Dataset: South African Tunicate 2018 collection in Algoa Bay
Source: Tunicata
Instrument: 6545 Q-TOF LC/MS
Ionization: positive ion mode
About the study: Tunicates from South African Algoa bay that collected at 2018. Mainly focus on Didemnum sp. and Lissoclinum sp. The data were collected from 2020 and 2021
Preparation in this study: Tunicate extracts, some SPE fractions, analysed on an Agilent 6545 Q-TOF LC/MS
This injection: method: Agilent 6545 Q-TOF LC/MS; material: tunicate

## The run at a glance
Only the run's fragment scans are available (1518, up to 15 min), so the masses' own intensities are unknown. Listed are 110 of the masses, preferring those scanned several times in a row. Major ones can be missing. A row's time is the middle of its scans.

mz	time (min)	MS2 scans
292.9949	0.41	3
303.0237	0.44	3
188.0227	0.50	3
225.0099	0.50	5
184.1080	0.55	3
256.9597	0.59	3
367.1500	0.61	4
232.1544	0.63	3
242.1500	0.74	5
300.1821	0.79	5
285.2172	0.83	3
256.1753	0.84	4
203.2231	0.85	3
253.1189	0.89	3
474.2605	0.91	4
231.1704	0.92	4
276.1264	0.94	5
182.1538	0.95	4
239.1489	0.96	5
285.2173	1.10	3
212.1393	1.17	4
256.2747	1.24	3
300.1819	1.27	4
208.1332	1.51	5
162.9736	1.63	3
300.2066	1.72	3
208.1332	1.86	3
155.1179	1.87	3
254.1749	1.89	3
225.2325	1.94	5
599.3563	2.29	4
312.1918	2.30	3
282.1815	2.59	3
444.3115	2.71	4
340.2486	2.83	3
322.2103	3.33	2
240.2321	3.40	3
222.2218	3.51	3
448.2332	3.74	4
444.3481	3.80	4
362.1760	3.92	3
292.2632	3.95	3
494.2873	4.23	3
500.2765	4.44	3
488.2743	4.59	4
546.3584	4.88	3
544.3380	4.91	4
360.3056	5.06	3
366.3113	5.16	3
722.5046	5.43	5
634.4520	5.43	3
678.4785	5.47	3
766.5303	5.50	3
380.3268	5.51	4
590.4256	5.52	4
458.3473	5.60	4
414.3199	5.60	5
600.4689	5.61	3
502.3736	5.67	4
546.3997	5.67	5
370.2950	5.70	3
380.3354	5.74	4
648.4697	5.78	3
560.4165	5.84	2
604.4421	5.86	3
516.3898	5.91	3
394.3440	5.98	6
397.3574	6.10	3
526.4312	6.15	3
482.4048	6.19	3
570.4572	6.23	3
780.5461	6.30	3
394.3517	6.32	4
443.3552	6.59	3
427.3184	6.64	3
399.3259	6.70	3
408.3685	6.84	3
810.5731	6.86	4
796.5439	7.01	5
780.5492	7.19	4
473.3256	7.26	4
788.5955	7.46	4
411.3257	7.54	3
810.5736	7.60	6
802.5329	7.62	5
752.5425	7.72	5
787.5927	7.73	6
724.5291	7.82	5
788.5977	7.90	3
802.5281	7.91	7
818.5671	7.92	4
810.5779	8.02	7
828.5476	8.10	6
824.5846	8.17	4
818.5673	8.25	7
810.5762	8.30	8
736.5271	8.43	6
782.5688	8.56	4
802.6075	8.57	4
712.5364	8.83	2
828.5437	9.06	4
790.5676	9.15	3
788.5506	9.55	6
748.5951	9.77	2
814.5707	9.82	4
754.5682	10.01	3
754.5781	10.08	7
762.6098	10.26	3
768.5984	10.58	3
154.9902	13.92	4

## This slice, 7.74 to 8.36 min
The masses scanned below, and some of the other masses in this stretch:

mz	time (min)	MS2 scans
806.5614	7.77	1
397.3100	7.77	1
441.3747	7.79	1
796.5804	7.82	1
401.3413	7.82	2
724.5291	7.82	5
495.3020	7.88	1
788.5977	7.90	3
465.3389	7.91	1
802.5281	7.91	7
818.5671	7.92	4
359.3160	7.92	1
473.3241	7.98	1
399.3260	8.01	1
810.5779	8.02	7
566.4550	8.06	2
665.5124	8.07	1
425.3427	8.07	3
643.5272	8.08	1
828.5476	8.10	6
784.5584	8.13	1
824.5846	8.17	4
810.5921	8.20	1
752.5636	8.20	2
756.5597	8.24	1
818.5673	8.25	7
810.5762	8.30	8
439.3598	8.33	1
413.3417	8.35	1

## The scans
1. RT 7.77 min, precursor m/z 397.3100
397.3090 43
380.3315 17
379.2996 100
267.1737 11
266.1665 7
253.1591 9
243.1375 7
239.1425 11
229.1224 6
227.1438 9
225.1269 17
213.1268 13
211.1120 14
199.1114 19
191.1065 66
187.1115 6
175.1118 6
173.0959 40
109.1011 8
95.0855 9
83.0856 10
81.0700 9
Ion formula C27H41O2+; adduct and structure open. Likely class: Steroids and steroid derivatives.
Peak formulas, by exact mass:
  m/z 397.3090 precursor
  m/z 379.2996 C27H39O+ loss of H2O
  m/z 267.1737 C19H23O+
  m/z 253.1591 C18H21O+
  m/z 243.1375 C16H19O2+
  m/z 239.1425 C17H19O+
  m/z 229.1224 C15H17O2+
  m/z 227.1438 C16H19O+
  m/z 225.1269 C16H17O+
  m/z 213.1268 C15H17O+
  m/z 211.1120 C15H15O+
  m/z 199.1114 C14H15O+
  m/z 191.1065 C12H15O2+
  m/z 187.1115 C13H15O+
  m/z 175.1118 C12H15O+
  m/z 173.0959 C12H13O+
  m/z 109.1011 C8H13+
  m/z 95.0855 C7H11+
  m/z 83.0856 C6H11+
  m/z 81.0700 C6H9+

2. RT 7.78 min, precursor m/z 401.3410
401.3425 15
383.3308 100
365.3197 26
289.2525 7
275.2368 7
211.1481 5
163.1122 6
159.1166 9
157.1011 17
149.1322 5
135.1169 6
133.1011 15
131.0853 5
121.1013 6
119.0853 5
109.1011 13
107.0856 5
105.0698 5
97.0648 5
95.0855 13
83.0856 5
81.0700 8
C27H45O2+; most likely C27H44O2 as [M+H]+. No structure assigned.
Structure candidates for C27H44O2 [M+H]+, most likely first:
  5% cholesta-5,7-dien-3beta,25-diol, CC(CCCC(C)(C)O)C1CCC2C3=CC=C4CC(O)CCC4(C)C3CCC21C
  4% alfacalcidol, C=C1C(=CC=C2CCCC3(C)C2CCC3C(C)CCCC(C)C)CC(O)CC1O
  4% CC(C)CCCC(C)C1CCC2C3=C(C(=O)CC21C)C1(C)CCC(O)CC1CC3
  87% something else
Peak formulas, by exact mass:
  m/z 401.3425 precursor
  m/z 383.3308 C27H43O+ loss of H2O
  m/z 365.3197 C27H41+ loss of 2 H2O
  m/z 289.2525 C20H33O+
  m/z 275.2368 C19H31O+
  m/z 211.1481 C16H19+
  m/z 163.1122 C11H15O+
  m/z 159.1166 C12H15+
  m/z 157.1011 C12H13+
  m/z 149.1322 C11H17+
  m/z 135.1169 C10H15+
  m/z 133.1011 C10H13+
  m/z 131.0853 C10H11+
  m/z 121.1013 C9H13+
  m/z 119.0853 C9H11+
  m/z 109.1011 C8H13+
  m/z 107.0856 C8H11+
  m/z 105.0698 C8H9+
  m/z 97.0648 C6H9O+
  m/z 95.0855 C7H11+
  m/z 83.0856 C6H11+
  m/z 81.0700 C6H9+

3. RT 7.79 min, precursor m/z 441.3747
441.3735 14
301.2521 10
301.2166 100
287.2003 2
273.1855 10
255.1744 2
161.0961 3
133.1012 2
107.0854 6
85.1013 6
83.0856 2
Ion formula probably C30H49O2+.
Peak formulas, by exact mass:
  m/z 441.3735 precursor
  m/z 301.2521 C21H33O+
  m/z 301.2166 C20H29O2+
  m/z 273.1855 C18H25O2+
  m/z 107.0854 C8H11+
  m/z 85.1013 C6H13+

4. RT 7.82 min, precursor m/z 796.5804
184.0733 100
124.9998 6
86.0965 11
Ion formula C45H83NO8P+; adduct and structure open.
Peak formulas, by exact mass:
  m/z 184.0733 C5H15NO4P+
  m/z 124.9998 C2H6O4P+
  m/z 86.0965 C5H12N+

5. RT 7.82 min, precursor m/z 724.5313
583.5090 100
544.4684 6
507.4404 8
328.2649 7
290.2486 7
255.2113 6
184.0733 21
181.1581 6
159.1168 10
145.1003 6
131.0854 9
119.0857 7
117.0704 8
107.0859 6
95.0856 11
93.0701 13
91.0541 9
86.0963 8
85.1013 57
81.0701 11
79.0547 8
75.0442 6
Ion formula C41H75NO7P+; adduct and structure open. Likely class: Glycerophospholipids.
Peak formulas, by exact mass:
  m/z 583.5090 C39H67O3+
  m/z 507.4404 C32H59O4+
  m/z 290.2486 C19H32NO+
  m/z 255.2113 C19H27+
  m/z 184.0733 C5H15NO4P+
  m/z 181.1581 C12H21O+
  m/z 159.1168 C12H15+
  m/z 145.1003 C11H13+
  m/z 131.0854 C10H11+
  m/z 119.0857 C9H11+
  m/z 117.0704 C9H9+
  m/z 107.0859 C8H11+
  m/z 95.0856 C7H11+
  m/z 93.0701 C7H9+
  m/z 91.0541 C7H7+
  m/z 86.0963 C5H12N+
  m/z 85.1013 C6H13+
  m/z 81.0701 C6H9+
  m/z 79.0547 C6H7+
  m/z 75.0442 C3H7O2+

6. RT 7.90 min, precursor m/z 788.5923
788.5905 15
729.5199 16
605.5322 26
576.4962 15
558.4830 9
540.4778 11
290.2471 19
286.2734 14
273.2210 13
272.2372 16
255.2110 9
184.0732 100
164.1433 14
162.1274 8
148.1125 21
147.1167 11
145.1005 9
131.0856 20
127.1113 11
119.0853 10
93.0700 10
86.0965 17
Neutral losses: C3H9N to 729.5199. Fragments with one fitting formula: 164.1433 C11H18N+, 162.1274 C11H16N+, 148.1125 C10H14N+, 147.1167 C11H15+, 145.1005 C11H13+, 131.0856 C10H11+, 119.0853 C9H11+, 93.0700 C7H9+, 86.0965 C5H12N+. No confident formula. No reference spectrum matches.

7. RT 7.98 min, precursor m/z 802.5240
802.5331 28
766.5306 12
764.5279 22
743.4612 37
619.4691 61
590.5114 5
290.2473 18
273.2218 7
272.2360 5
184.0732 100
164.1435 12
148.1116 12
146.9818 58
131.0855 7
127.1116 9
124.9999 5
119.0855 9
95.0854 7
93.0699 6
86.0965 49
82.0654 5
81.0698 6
Fragments with one fitting formula: 164.1435 C11H18N+, 148.1116 C10H14N+, 131.0855 C10H11+, 127.1116 C8H15O+, 119.0855 C9H11+, 95.0854 C7H11+, 93.0699 C7H9+, 86.0965 C5H12N+, 81.0698 C6H9+. No confident formula. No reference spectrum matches.

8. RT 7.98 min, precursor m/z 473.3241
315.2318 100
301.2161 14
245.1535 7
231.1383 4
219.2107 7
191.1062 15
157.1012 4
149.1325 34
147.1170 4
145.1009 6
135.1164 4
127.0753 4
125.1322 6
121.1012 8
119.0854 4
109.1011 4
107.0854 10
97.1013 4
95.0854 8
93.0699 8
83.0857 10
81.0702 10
C29H45O5+; most likely C29H44O5 as [M+H]+. No structure assigned.
Peak formulas, by exact mass:
  m/z 315.2318 C21H31O2+
  m/z 301.2161 C20H29O2+
  m/z 245.1535 C16H21O2+
  m/z 219.2107 C16H27+
  m/z 191.1062 C12H15O2+
  m/z 149.1325 C11H17+
  m/z 147.1170 C11H15+
  m/z 145.1009 C11H13+
  m/z 135.1164 C10H15+
  m/z 125.1322 C9H17+
  m/z 121.1012 C9H13+
  m/z 119.0854 C9H11+
  m/z 109.1011 C8H13+
  m/z 107.0854 C8H11+
  m/z 95.0854 C7H11+
  m/z 93.0699 C7H9+
  m/z 83.0857 C6H11+
  m/z 81.0702 C6H9+

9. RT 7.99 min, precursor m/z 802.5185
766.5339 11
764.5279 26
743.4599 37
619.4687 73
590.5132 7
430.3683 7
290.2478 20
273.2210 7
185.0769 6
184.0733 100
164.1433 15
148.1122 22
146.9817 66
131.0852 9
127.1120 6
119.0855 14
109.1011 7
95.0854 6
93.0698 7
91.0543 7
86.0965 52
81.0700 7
Fragments with one fitting formula: 164.1433 C11H18N+, 148.1122 C10H14N+, 131.0852 C10H11+, 127.1120 C8H15O+, 119.0855 C9H11+, 109.1011 C8H13+, 95.0854 C7H11+, 93.0698 C7H9+, 91.0543 C7H7+, 86.0965 C5H12N+, 81.0700 C6H9+. No confident formula. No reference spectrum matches.

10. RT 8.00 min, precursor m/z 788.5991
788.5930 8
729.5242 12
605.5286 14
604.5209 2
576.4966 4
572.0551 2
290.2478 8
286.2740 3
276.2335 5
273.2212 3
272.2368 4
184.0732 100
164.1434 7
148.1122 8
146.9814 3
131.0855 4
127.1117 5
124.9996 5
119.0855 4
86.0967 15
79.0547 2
Neutral losses: C3H9N to 729.5242. Fragments with one fitting formula: 164.1434 C11H18N+, 148.1122 C10H14N+, 127.1117 C8H15O+, 86.0967 C5H12N+. No confident formula. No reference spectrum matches.

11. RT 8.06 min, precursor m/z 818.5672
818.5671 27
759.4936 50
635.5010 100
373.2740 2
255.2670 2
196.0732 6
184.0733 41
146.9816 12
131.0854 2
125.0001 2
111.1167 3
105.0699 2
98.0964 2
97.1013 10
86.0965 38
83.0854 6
C45H82NNaO8P+; most likely C45H82NO8P as [M+Na]+. No structure assigned.
Peak formulas, by exact mass:
  m/z 818.5671 precursor
  m/z 759.4936 C42H73NaO8P+ loss of C3H9N
  m/z 146.9816 C2H5NaO4P+
  m/z 97.1013 C7H13+
  m/z 86.0965 C5H12N+
  m/z 83.0854 C6H11+

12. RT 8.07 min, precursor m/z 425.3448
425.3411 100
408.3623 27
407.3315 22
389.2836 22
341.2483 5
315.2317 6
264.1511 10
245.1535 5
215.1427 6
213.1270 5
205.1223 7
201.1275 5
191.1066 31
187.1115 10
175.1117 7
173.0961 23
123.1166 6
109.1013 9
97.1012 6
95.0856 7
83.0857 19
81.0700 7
Fragments with one fitting formula: 123.1166 C9H15+, 109.1013 C8H13+, 97.1012 C7H13+, 95.0856 C7H11+, 83.0857 C6H11+, 81.0700 C6H9+. No confident formula. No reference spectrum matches.

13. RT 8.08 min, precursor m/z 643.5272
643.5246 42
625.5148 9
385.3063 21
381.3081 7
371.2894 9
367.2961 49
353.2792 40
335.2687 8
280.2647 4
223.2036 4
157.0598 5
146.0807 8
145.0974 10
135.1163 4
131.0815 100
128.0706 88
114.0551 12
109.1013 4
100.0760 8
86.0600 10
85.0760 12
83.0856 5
Formula candidates: C36H71N2O7+, score 0.51. Top candidate: [M+H]+ of C36H70N2O7. Assuming C36H71N2O7+: peaks explained: 625.5148 C36H69N2O6+, 385.3063 C21H41N2O4+, 371.2894 C20H39N2O4+, 367.2961 C21H39N2O3+, 353.2792 C20H37N2O3+, 335.2687 C20H35N2O2+, 157.0598 C6H9N2O3+, 146.0807 C6H12NO3+, 145.0974 C6H13N2O2+, 135.1163 C10H15+, 131.0815 C5H11N2O2+, 128.0706 C6H10NO2+, 114.0551 C5H8NO2+, 109.1013 C8H13+, 100.0760 C5H10NO+, 86.0600 C4H8NO+, 85.0760 C4H9N2+, 83.0856 C6H11+. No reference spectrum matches.

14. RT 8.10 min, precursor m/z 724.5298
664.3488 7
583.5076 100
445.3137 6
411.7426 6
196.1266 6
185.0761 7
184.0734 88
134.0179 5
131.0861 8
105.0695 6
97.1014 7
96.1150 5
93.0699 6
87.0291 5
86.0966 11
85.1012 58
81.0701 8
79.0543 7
Ion formula probably C41H75NO7P+. Likely class: Glycerophospholipids. A better scan would help confirm this.
Peak formulas, by exact mass:
  m/z 583.5076 C39H67O3+
  m/z 184.0734 C5H15NO4P+
  m/z 131.0861 C10H11+
  m/z 105.0695 C8H9+
  m/z 97.1014 C7H13+
  m/z 93.0699 C7H9+
  m/z 86.0966 C5H12N+
  m/z 85.1012 C6H13+
  m/z 81.0701 C6H9+
  m/z 79.0543 C6H7+

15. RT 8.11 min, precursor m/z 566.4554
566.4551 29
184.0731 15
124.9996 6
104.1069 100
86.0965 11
Ion formula C30H65NO6P+; adduct and structure open. Likely class: Glycerophospholipids.
Peak formulas, by exact mass:
  m/z 566.4551 precursor
  m/z 184.0731 C5H15NO4P+
  m/z 124.9996 C2H6O4P+
  m/z 104.1069 C5H14NO+
  m/z 86.0965 C5H12N+

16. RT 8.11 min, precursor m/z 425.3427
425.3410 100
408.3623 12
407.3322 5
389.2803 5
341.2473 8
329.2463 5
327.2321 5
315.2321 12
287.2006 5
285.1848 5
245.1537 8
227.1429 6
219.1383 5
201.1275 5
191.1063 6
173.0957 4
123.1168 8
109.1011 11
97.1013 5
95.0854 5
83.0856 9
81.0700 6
C29H45O2+; most likely C29H44O2 as [M+H]+. No structure assigned. Likely class: Steroids and steroid derivatives.
Peak formulas, by exact mass:
  m/z 425.3410 precursor
  m/z 407.3322 C29H43O+ loss of H2O
  m/z 341.2473 C23H33O2+ loss of C6H12
  m/z 329.2463 C22H33O2+ loss of C7H12
  m/z 327.2321 C22H31O2+ loss of C7H14
  m/z 315.2321 C21H31O2+
  m/z 287.2006 C19H27O2+
  m/z 285.1848 C19H25O2+
  m/z 245.1537 C16H21O2+
  m/z 227.1429 C16H19O+
  m/z 219.1383 C14H19O2+
  m/z 201.1275 C14H17O+
  m/z 191.1063 C12H15O2+
  m/z 173.0957 C12H13O+
  m/z 123.1168 C9H15+
  m/z 109.1011 C8H13+
  m/z 97.1013 C7H13+
  m/z 95.0854 C7H11+
  m/z 83.0856 C6H11+
  m/z 81.0700 C6H9+

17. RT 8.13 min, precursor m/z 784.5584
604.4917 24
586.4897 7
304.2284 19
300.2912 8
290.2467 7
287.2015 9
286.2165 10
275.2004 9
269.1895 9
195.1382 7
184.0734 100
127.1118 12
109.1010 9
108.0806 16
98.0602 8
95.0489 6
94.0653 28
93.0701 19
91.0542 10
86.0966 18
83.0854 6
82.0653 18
Fragments with one fitting formula: 127.1118 C8H15O+, 109.1010 C8H13+, 108.0806 C7H10N+, 98.0602 C5H8NO+, 95.0489 C6H7O+, 94.0653 C6H8N+, 93.0701 C7H9+, 91.0542 C7H7+, 86.0966 C5H12N+, 83.0854 C6H11+, 82.0653 C5H8N+. No confident formula. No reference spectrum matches.

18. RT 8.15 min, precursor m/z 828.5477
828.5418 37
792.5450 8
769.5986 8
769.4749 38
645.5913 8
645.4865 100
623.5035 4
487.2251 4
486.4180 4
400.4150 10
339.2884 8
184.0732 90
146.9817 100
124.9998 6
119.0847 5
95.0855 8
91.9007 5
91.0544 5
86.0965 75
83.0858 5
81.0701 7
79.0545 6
C46H80NNaO8P+; most likely C46H80NO8P as [M+Na]+. No structure assigned.
Peak formulas, by exact mass:
  m/z 828.5418 precursor
  m/z 769.4749 C43H71NaO8P+ loss of C3H9N
  m/z 645.5913 C44H78NaO+
  m/z 400.4150 C25H54NO2+
  m/z 146.9817 C2H5NaO4P+
  m/z 119.0847 C9H11+
  m/z 95.0855 C7H11+
  m/z 91.0544 C7H7+
  m/z 86.0965 C5H12N+
  m/z 83.0858 C6H11+
  m/z 81.0701 C6H9+
  m/z 79.0545 C6H7+

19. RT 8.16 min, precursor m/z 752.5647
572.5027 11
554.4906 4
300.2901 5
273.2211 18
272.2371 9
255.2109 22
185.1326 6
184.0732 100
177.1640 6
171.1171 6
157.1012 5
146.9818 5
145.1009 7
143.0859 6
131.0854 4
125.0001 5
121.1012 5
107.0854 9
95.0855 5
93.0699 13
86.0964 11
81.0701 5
Neutral losses: C6H12O6 to 572.5027. Fragments with one fitting formula: 171.1171 C13H15+, 145.1009 C11H13+, 143.0859 C11H11+, 107.0854 C8H11+, 95.0855 C7H11+, 93.0699 C7H9+, 86.0964 C5H12N+. Formula candidates: C41H79NNaO9+, score 0.25. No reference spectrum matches.

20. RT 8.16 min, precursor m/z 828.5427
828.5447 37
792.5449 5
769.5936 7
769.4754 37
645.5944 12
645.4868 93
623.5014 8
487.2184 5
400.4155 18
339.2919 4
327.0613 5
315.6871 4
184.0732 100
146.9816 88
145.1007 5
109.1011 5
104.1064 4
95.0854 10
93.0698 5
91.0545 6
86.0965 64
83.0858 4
Fragments with one fitting formula: 109.1011 C8H13+, 95.0854 C7H11+, 91.0545 C7H7+, 86.0965 C5H12N+. No confident formula. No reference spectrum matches.

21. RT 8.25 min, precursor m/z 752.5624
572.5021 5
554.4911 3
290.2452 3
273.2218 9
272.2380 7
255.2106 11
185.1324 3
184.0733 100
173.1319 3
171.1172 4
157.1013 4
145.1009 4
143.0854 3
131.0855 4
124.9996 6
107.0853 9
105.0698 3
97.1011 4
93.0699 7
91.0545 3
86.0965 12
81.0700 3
C43H79NO7P+; most likely C43H78NO7P as [M+H]+. No structure assigned. A better scan would help confirm this.
Peak formulas, by exact mass:
  m/z 572.5021 C37H66NO3+
  m/z 273.2218 C19H29O+
  m/z 272.2380 C19H30N+
  m/z 255.2106 C19H27+
  m/z 184.0733 C5H15NO4P+
  m/z 157.1013 C12H13+
  m/z 131.0855 C10H11+
  m/z 124.9996 C2H6O4P+
  m/z 107.0853 C8H11+
  m/z 93.0699 C7H9+
  m/z 86.0965 C5H12N+

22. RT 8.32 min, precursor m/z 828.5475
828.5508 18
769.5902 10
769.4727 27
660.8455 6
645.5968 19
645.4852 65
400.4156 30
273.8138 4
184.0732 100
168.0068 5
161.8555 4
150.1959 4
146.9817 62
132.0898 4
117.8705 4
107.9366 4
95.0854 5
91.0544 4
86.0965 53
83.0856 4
Ion formula probably C46H80NNaO8P+.
Peak formulas, by exact mass:
  m/z 828.5508 precursor
  m/z 400.4156 C25H54NO2+
  m/z 146.9817 C2H5NaO4P+
  m/z 95.0854 C7H11+
  m/z 91.0544 C7H7+
  m/z 86.0965 C5H12N+

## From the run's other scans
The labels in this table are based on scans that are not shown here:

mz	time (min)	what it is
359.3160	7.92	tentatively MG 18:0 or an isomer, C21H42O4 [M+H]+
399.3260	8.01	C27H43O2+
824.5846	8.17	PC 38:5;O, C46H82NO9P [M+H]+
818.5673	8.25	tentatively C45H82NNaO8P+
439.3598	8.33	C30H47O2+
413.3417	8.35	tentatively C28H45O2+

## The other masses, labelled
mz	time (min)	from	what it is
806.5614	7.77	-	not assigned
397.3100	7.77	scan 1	C27H41O2+
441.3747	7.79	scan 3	tentatively C30H49O2+
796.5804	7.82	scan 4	C45H83NO8P+
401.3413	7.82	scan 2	probably C27H44O2 [M+H]+
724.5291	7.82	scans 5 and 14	C41H75NO7P+
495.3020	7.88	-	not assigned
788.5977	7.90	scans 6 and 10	not assigned
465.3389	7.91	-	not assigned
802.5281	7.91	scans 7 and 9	not assigned
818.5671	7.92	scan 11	probably C45H82NO8P [M+Na]+
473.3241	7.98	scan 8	probably C29H44O5 [M+H]+
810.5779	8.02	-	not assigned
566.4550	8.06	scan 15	C30H65NO6P+
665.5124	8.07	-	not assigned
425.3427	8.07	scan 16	probably C29H44O2 [M+H]+
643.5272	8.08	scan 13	not assigned
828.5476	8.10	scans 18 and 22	probably C46H80NO8P [M+Na]+
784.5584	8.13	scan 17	not assigned
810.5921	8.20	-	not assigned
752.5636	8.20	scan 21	probably C43H78NO7P [M+H]+
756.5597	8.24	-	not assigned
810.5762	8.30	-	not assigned